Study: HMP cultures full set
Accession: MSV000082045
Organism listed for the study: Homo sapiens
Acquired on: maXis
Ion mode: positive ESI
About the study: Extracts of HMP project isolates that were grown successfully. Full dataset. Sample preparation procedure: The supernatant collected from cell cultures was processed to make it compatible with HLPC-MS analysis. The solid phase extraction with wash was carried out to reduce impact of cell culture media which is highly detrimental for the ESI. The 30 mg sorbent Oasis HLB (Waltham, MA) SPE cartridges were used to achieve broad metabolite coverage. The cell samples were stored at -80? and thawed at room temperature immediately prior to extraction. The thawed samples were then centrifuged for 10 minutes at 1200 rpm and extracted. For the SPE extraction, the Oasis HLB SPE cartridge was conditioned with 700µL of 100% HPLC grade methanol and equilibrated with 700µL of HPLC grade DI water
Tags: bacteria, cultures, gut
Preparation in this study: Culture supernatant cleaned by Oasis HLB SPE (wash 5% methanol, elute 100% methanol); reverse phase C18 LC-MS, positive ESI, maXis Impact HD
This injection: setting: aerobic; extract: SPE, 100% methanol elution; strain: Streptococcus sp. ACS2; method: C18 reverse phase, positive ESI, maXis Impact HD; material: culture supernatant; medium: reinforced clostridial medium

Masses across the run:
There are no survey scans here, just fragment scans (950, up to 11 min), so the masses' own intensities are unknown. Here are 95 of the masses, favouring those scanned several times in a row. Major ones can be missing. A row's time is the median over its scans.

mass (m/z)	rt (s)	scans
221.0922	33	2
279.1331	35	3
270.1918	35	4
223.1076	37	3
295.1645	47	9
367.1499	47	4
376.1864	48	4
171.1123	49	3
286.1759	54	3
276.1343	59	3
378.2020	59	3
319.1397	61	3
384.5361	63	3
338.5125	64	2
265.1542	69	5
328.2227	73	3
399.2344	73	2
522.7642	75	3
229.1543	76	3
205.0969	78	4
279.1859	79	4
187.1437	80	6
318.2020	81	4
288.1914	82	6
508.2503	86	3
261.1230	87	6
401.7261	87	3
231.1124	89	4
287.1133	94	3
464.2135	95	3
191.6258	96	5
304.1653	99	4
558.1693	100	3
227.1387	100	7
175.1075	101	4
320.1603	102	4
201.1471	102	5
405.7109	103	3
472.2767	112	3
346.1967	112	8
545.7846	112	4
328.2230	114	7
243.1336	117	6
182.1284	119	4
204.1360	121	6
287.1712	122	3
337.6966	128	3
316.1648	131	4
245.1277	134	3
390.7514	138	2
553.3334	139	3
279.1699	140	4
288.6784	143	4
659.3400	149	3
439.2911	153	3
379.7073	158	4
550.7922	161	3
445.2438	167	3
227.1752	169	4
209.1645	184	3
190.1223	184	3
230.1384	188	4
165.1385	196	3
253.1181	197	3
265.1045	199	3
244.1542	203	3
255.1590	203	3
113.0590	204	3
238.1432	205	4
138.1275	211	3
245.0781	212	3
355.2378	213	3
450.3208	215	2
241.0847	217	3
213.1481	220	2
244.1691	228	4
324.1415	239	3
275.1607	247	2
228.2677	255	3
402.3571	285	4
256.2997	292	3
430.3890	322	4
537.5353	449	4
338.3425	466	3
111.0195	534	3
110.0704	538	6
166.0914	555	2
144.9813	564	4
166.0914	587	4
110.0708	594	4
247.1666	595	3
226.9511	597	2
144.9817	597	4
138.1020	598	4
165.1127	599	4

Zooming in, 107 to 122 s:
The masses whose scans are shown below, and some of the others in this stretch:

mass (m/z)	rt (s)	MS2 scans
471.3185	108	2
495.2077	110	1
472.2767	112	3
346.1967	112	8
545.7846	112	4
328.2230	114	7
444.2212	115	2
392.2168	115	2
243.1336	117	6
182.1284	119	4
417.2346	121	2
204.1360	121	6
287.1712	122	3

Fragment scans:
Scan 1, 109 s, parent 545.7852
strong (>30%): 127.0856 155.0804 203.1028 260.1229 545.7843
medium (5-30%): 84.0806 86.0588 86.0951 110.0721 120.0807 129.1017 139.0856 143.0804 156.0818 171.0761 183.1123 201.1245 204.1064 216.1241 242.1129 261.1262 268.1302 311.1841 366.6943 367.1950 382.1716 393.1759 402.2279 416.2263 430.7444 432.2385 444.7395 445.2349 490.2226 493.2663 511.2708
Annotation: By mass alone: 143.0804 C6H11N2O2+, 86.0951 C5H12N+, 86.0588 C4H8NO+, 84.0806 C5H10N+.

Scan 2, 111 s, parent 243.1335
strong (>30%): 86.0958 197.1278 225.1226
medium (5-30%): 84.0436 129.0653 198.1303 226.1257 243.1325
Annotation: Composition C11H19N2O4+; not identified further. Class: Carboxylic acids and derivatives.
Assigned peaks: m/z 84.0436 C4H6NO+; m/z 86.0958 C5H12N+; m/z 129.0653 C5H9N2O2+; m/z 197.1278 C10H17N2O2+; m/z 225.1226 C11H17N2O3+; m/z 243.1325 C11H19N2O4+ (precursor)

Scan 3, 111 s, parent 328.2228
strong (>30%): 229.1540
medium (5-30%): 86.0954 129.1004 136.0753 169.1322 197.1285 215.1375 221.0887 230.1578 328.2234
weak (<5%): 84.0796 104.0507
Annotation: Likely formula C16H29N3O4 ([M+H]+, ion C16H30N3O4+). Class: Carboxylic acids and derivatives.
Possible structures for C16H29N3O4 [M+H]+ (probability): Diprotin B, CC(C)CC(NC(=O)C1CCCN1C(=O)C(N)C(C)C)C(=O)O: 0.50; CCC(C)C(NC(=O)C1CCCN1C(=O)C(N)C(C)C)C(=O)O: 0.31; other: 0.19
Assigned peaks: m/z 84.0796 C5H10N+; m/z 86.0954 C5H12N+; m/z 129.1004 C6H13N2O+; m/z 136.0753 C8H10NO+; m/z 169.1322 C9H17N2O+; m/z 197.1285 C10H17N2O2+; m/z 215.1375 C10H19N2O3+; m/z 229.1540 C11H21N2O3+; m/z 328.2234 C16H30N3O4+ (precursor)

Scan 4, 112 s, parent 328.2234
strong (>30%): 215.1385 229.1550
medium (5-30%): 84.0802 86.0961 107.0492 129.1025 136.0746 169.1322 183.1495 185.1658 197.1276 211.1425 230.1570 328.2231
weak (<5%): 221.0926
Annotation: Likely formula C16H29N3O4 ([M+H]+, ion C16H30N3O4+). Class: Carboxylic acids and derivatives.
Possible structures for C16H29N3O4 [M+H]+ (probability): Diprotin B, CC(C)CC(NC(=O)C1CCCN1C(=O)C(N)C(C)C)C(=O)O: 0.50; CCC(C)C(NC(=O)C1CCCN1C(=O)C(N)C(C)C)C(=O)O: 0.31; other: 0.19
Assigned peaks: m/z 84.0802 C5H10N+; m/z 86.0961 C5H12N+; m/z 107.0492 C7H7O+; m/z 129.1025 C6H13N2O+; m/z 136.0746 C8H10NO+; m/z 169.1322 C9H17N2O+; m/z 183.1495 C10H19N2O+; m/z 197.1276 C10H17N2O2+; m/z 211.1425 C11H19N2O2+; m/z 215.1385 C10H19N2O3+; m/z 229.1550 C11H21N2O3+; m/z 328.2231 C16H30N3O4+ (precursor)

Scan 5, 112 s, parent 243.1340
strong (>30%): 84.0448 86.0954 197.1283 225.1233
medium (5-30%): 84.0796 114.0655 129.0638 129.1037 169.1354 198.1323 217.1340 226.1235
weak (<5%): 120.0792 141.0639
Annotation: Likely formula C11H18N2O4 ([M+H]+, ion C11H19N2O4+). Class: Carboxylic acids and derivatives.
Possible structures for C11H18N2O4 [M+H]+ (probability): 3-(5-butan-2-yl-3,6-dioxopiperazin-2-yl)propanoic acid, CCC(C)C1NC(=O)C(CCC(=O)O)NC1=O: 0.07; PyroglutamylIsoleucine, CCC(C)C(NC(=O)C1CCC(=O)N1)C(=O)O: 0.06; Pyroglutamylleucine, CC(C)CC(NC(=O)C1CCC(=O)N1)C(=O)O: 0.05; other: 0.82
Assigned peaks: m/z 84.0448 C4H6NO+; m/z 84.0796 C5H10N+; m/z 86.0954 C5H12N+; m/z 141.0639 C6H9N2O2+; m/z 197.1283 C10H17N2O2+; m/z 225.1233 C11H17N2O3+

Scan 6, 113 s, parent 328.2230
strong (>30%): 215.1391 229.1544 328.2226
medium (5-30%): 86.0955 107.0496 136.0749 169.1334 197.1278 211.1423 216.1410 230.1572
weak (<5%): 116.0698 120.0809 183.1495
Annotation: Likely formula C16H29N3O4 ([M+H]+, ion C16H30N3O4+). Class: Carboxylic acids and derivatives.
Possible structures for C16H29N3O4 [M+H]+ (probability): Diprotin B, CC(C)CC(NC(=O)C1CCCN1C(=O)C(N)C(C)C)C(=O)O: 0.50; CCC(C)C(NC(=O)C1CCCN1C(=O)C(N)C(C)C)C(=O)O: 0.31; other: 0.19
Assigned peaks: m/z 86.0955 C5H12N+; m/z 107.0496 C7H7O+; m/z 116.0698 C5H10NO2+; m/z 136.0749 C8H10NO+; m/z 169.1334 C9H17N2O+; m/z 183.1495 C10H19N2O+; m/z 197.1278 C10H17N2O2+; m/z 211.1423 C11H19N2O2+; m/z 215.1391 C10H19N2O3+; m/z 229.1544 C11H21N2O3+; m/z 328.2226 C16H30N3O4+ (precursor)

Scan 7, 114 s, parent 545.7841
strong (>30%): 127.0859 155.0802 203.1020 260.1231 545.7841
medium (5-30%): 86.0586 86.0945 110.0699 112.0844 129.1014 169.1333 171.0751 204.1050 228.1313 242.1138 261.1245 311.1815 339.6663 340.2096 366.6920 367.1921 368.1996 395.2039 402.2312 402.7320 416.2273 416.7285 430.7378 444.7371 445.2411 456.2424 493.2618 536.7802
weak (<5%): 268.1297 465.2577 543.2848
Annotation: By mass alone: 169.1333 C9H17N2O+, 86.0586 C4H8NO+.

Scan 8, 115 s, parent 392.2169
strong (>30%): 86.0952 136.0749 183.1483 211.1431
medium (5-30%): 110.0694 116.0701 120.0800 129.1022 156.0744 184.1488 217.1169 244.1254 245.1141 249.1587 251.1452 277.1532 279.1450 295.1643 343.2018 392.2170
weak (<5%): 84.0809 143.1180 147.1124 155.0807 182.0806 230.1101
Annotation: Tentatively Pro-Leu-Tyr, CC(C)CC(NC(=O)C1CCCN1)C(=O)NC(Cc1ccc(O)cc1)C(=O)O or a related isomer (C20H29N3O5, [M+H]+).
Possible structures for C20H29N3O5 [M+H]+ (probability): Pro-Leu-Tyr, CC(C)CC(NC(=O)C1CCCN1)C(=O)NC(Cc1ccc(O)cc1)C(=O)O: 0.13; Pro-Ile-Tyr, CCC(C)C(NC(=O)C1CCCN1)C(=O)NC(Cc1ccc(O)cc1)C(=O)O: 0.07; other: 0.80
Assigned peaks: m/z 84.0809 C5H10N+; m/z 86.0952 C5H12N+; m/z 110.0694 C5H8N3+; m/z 116.0701 C5H10NO2+; m/z 129.1022 C6H13N2O+; m/z 136.0749 C8H10NO+; m/z 143.1180 C7H15N2O+; m/z 147.1124 C6H15N2O2+; m/z 155.0807 C7H11N2O2+; m/z 182.0806 C9H12NO3+; m/z 183.1483 C10H19N2O+; m/z 211.1431 C11H19N2O2+; m/z 217.1169 C9H17N2O4+; m/z 249.1587 C14H21N2O2+; m/z 277.1532 C15H21N2O3+; m/z 295.1643 C15H23N2O4+; m/z 392.2170 C20H30N3O5+ (precursor)

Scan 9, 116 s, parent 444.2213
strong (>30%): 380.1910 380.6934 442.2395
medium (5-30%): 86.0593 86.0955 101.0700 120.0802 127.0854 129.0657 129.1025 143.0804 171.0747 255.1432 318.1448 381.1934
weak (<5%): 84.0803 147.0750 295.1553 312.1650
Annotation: By mass alone: 143.0804 C6H11N2O2+, 129.1025 C6H13N2O+, 101.0700 C4H9N2O+, 86.0955 C5H12N+, 86.0593 C4H8NO+.

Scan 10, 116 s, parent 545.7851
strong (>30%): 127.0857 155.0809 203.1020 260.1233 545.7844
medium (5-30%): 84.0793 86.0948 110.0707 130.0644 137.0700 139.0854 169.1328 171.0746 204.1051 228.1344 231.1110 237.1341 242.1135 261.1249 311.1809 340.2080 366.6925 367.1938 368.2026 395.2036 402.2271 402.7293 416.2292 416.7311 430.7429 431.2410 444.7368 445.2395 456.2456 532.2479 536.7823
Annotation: By mass alone: 130.0644 C9H8N+, 86.0948 C5H12N+, 84.0793 C5H10N+.

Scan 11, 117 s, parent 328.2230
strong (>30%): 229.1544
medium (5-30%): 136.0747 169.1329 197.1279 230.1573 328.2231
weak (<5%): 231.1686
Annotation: Likely formula C16H29N3O4 ([M+H]+, ion C16H30N3O4+). Class: Carboxylic acids and derivatives.
Possible structures for C16H29N3O4 [M+H]+ (probability): Diprotin B, CC(C)CC(NC(=O)C1CCCN1C(=O)C(N)C(C)C)C(=O)O: 0.44; CCC(C)C(NC(=O)C1CCCN1C(=O)C(N)C(C)C)C(=O)O: 0.30; other: 0.26
Assigned peaks: m/z 136.0747 C8H10NO+; m/z 169.1329 C9H17N2O+; m/z 197.1279 C10H17N2O2+; m/z 229.1544 C11H21N2O3+; m/z 231.1686 C11H23N2O3+; m/z 328.2231 C16H30N3O4+ (precursor)

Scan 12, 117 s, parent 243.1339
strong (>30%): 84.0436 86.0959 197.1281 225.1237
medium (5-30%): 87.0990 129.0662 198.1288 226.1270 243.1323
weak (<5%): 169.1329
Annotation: Likely formula C11H18N2O4 ([M+H]+, ion C11H19N2O4+). Class: Carboxylic acids and derivatives.
Possible structures for C11H18N2O4 [M+H]+ (probability): 3-(5-butan-2-yl-3,6-dioxopiperazin-2-yl)propanoic acid, CCC(C)C1NC(=O)C(CCC(=O)O)NC1=O: 0.07; PyroglutamylIsoleucine, CCC(C)C(NC(=O)C1CCC(=O)N1)C(=O)O: 0.06; Pyroglutamylleucine, CC(C)CC(NC(=O)C1CCC(=O)N1)C(=O)O: 0.05; other: 0.82
Assigned peaks: m/z 84.0436 C4H6NO+; m/z 86.0959 C5H12N+; m/z 129.0662 C5H9N2O2+; m/z 169.1329 C9H17N2O+; m/z 197.1281 C10H17N2O2+; m/z 225.1237 C11H17N2O3+; m/z 243.1323 C11H19N2O4+ (precursor)

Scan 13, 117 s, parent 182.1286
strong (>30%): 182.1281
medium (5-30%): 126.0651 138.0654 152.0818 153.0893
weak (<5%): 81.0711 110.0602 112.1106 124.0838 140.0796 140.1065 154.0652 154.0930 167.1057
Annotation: Likely formula C9H15N3O ([M+H]+, ion C9H16N3O+).
Assigned peaks: m/z 110.0602 C6H8NO+; m/z 112.1106 C7H14N+; m/z 126.0651 C5H8N3O+; m/z 138.0654 C6H8N3O+; m/z 140.1065 C8H14NO+; m/z 152.0818 C7H10N3O+; m/z 153.0893 C7H11N3O+•; m/z 182.1281 C9H16N3O+ (precursor)

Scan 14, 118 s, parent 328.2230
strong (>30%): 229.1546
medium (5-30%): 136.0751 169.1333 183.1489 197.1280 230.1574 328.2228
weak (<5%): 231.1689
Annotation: Likely formula C16H29N3O4 ([M+H]+, ion C16H30N3O4+). Class: Carboxylic acids and derivatives.
Possible structures for C16H29N3O4 [M+H]+ (probability): Diprotin B, CC(C)CC(NC(=O)C1CCCN1C(=O)C(N)C(C)C)C(=O)O: 0.44; CCC(C)C(NC(=O)C1CCCN1C(=O)C(N)C(C)C)C(=O)O: 0.30; other: 0.26
Assigned peaks: m/z 136.0751 C8H10NO+; m/z 169.1333 C9H17N2O+; m/z 183.1489 C10H19N2O+; m/z 197.1280 C10H17N2O2+; m/z 229.1546 C11H21N2O3+; m/z 231.1689 C11H23N2O3+; m/z 328.2228 C16H30N3O4+ (precursor)

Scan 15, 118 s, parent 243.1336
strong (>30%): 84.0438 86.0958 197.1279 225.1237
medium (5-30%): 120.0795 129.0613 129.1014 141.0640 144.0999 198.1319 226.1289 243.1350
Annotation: Composition C11H19N2O4+; not identified further. Class: Carboxylic acids and derivatives.
Assigned peaks: m/z 84.0438 C4H6NO+; m/z 86.0958 C5H12N+; m/z 129.1014 C6H13N2O+; m/z 141.0640 C6H9N2O2+; m/z 144.0999 C7H14NO2+; m/z 197.1279 C10H17N2O2+; m/z 225.1237 C11H17N2O3+; m/z 243.1350 C11H19N2O4+ (precursor)

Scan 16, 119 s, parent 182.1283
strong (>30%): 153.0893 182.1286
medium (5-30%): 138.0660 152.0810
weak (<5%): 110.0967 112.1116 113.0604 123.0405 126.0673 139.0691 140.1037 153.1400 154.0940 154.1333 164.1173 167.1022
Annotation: Likely formula C9H15N3O ([M+H]+, ion C9H16N3O+). A better scan would help confirm this.
Assigned peaks: m/z 110.0967 C7H12N+; m/z 112.1116 C7H14N+; m/z 138.0660 C6H8N3O+; m/z 152.0810 C7H10N3O+; m/z 153.0893 C7H11N3O+•; m/z 154.1333 C8H16N3+; m/z 164.1173 C9H14N3+; m/z 182.1286 C9H16N3O+ (precursor)

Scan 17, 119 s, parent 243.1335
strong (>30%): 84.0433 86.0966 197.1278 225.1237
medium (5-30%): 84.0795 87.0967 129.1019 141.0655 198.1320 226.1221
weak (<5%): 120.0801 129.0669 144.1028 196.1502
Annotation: Composition C11H19N2O4+; not identified further. Class: Carboxylic acids and derivatives.
Assigned peaks: m/z 84.0433 C4H6NO+; m/z 84.0795 C5H10N+; m/z 86.0966 C5H12N+; m/z 129.1019 C6H13N2O+; m/z 141.0655 C6H9N2O2+; m/z 197.1278 C10H17N2O2+; m/z 225.1237 C11H17N2O3+

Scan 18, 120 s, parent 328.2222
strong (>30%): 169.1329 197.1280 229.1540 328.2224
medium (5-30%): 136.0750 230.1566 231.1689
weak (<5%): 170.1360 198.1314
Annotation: Likely formula C16H29N3O4 ([M+H]+, ion C16H30N3O4+). Class: Carboxylic acids and derivatives.
Possible structures for C16H29N3O4 [M+H]+ (probability): Diprotin B, CC(C)CC(NC(=O)C1CCCN1C(=O)C(N)C(C)C)C(=O)O: 0.44; CCC(C)C(NC(=O)C1CCCN1C(=O)C(N)C(C)C)C(=O)O: 0.30; other: 0.26
Assigned peaks: m/z 136.0750 C8H10NO+; m/z 169.1329 C9H17N2O+; m/z 197.1280 C10H17N2O2+; m/z 229.1540 C11H21N2O3+; m/z 231.1689 C11H23N2O3+; m/z 328.2224 C16H30N3O4+ (precursor)

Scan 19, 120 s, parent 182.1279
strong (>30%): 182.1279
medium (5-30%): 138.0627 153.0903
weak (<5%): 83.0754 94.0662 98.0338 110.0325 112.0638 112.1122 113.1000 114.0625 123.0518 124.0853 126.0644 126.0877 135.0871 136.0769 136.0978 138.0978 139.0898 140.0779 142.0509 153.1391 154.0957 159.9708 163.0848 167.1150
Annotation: Composition C9H16N3O+; not identified further. A better scan would help confirm this.

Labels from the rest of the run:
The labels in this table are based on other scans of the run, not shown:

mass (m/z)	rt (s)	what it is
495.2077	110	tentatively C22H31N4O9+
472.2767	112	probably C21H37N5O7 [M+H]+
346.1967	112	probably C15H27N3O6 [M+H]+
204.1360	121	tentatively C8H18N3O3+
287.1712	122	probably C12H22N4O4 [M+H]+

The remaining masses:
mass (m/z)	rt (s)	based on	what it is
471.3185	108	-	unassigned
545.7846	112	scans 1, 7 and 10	unassigned
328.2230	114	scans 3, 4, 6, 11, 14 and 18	probably C16H29N3O4 [M+H]+
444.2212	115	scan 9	unassigned
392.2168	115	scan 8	tentatively Pro-Leu-Tyr or an isomer, C20H29N3O5 [M+H]+
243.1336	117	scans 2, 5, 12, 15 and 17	probably C11H18N2O4 [M+H]+
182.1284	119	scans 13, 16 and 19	probably C9H15N3O [M+H]+
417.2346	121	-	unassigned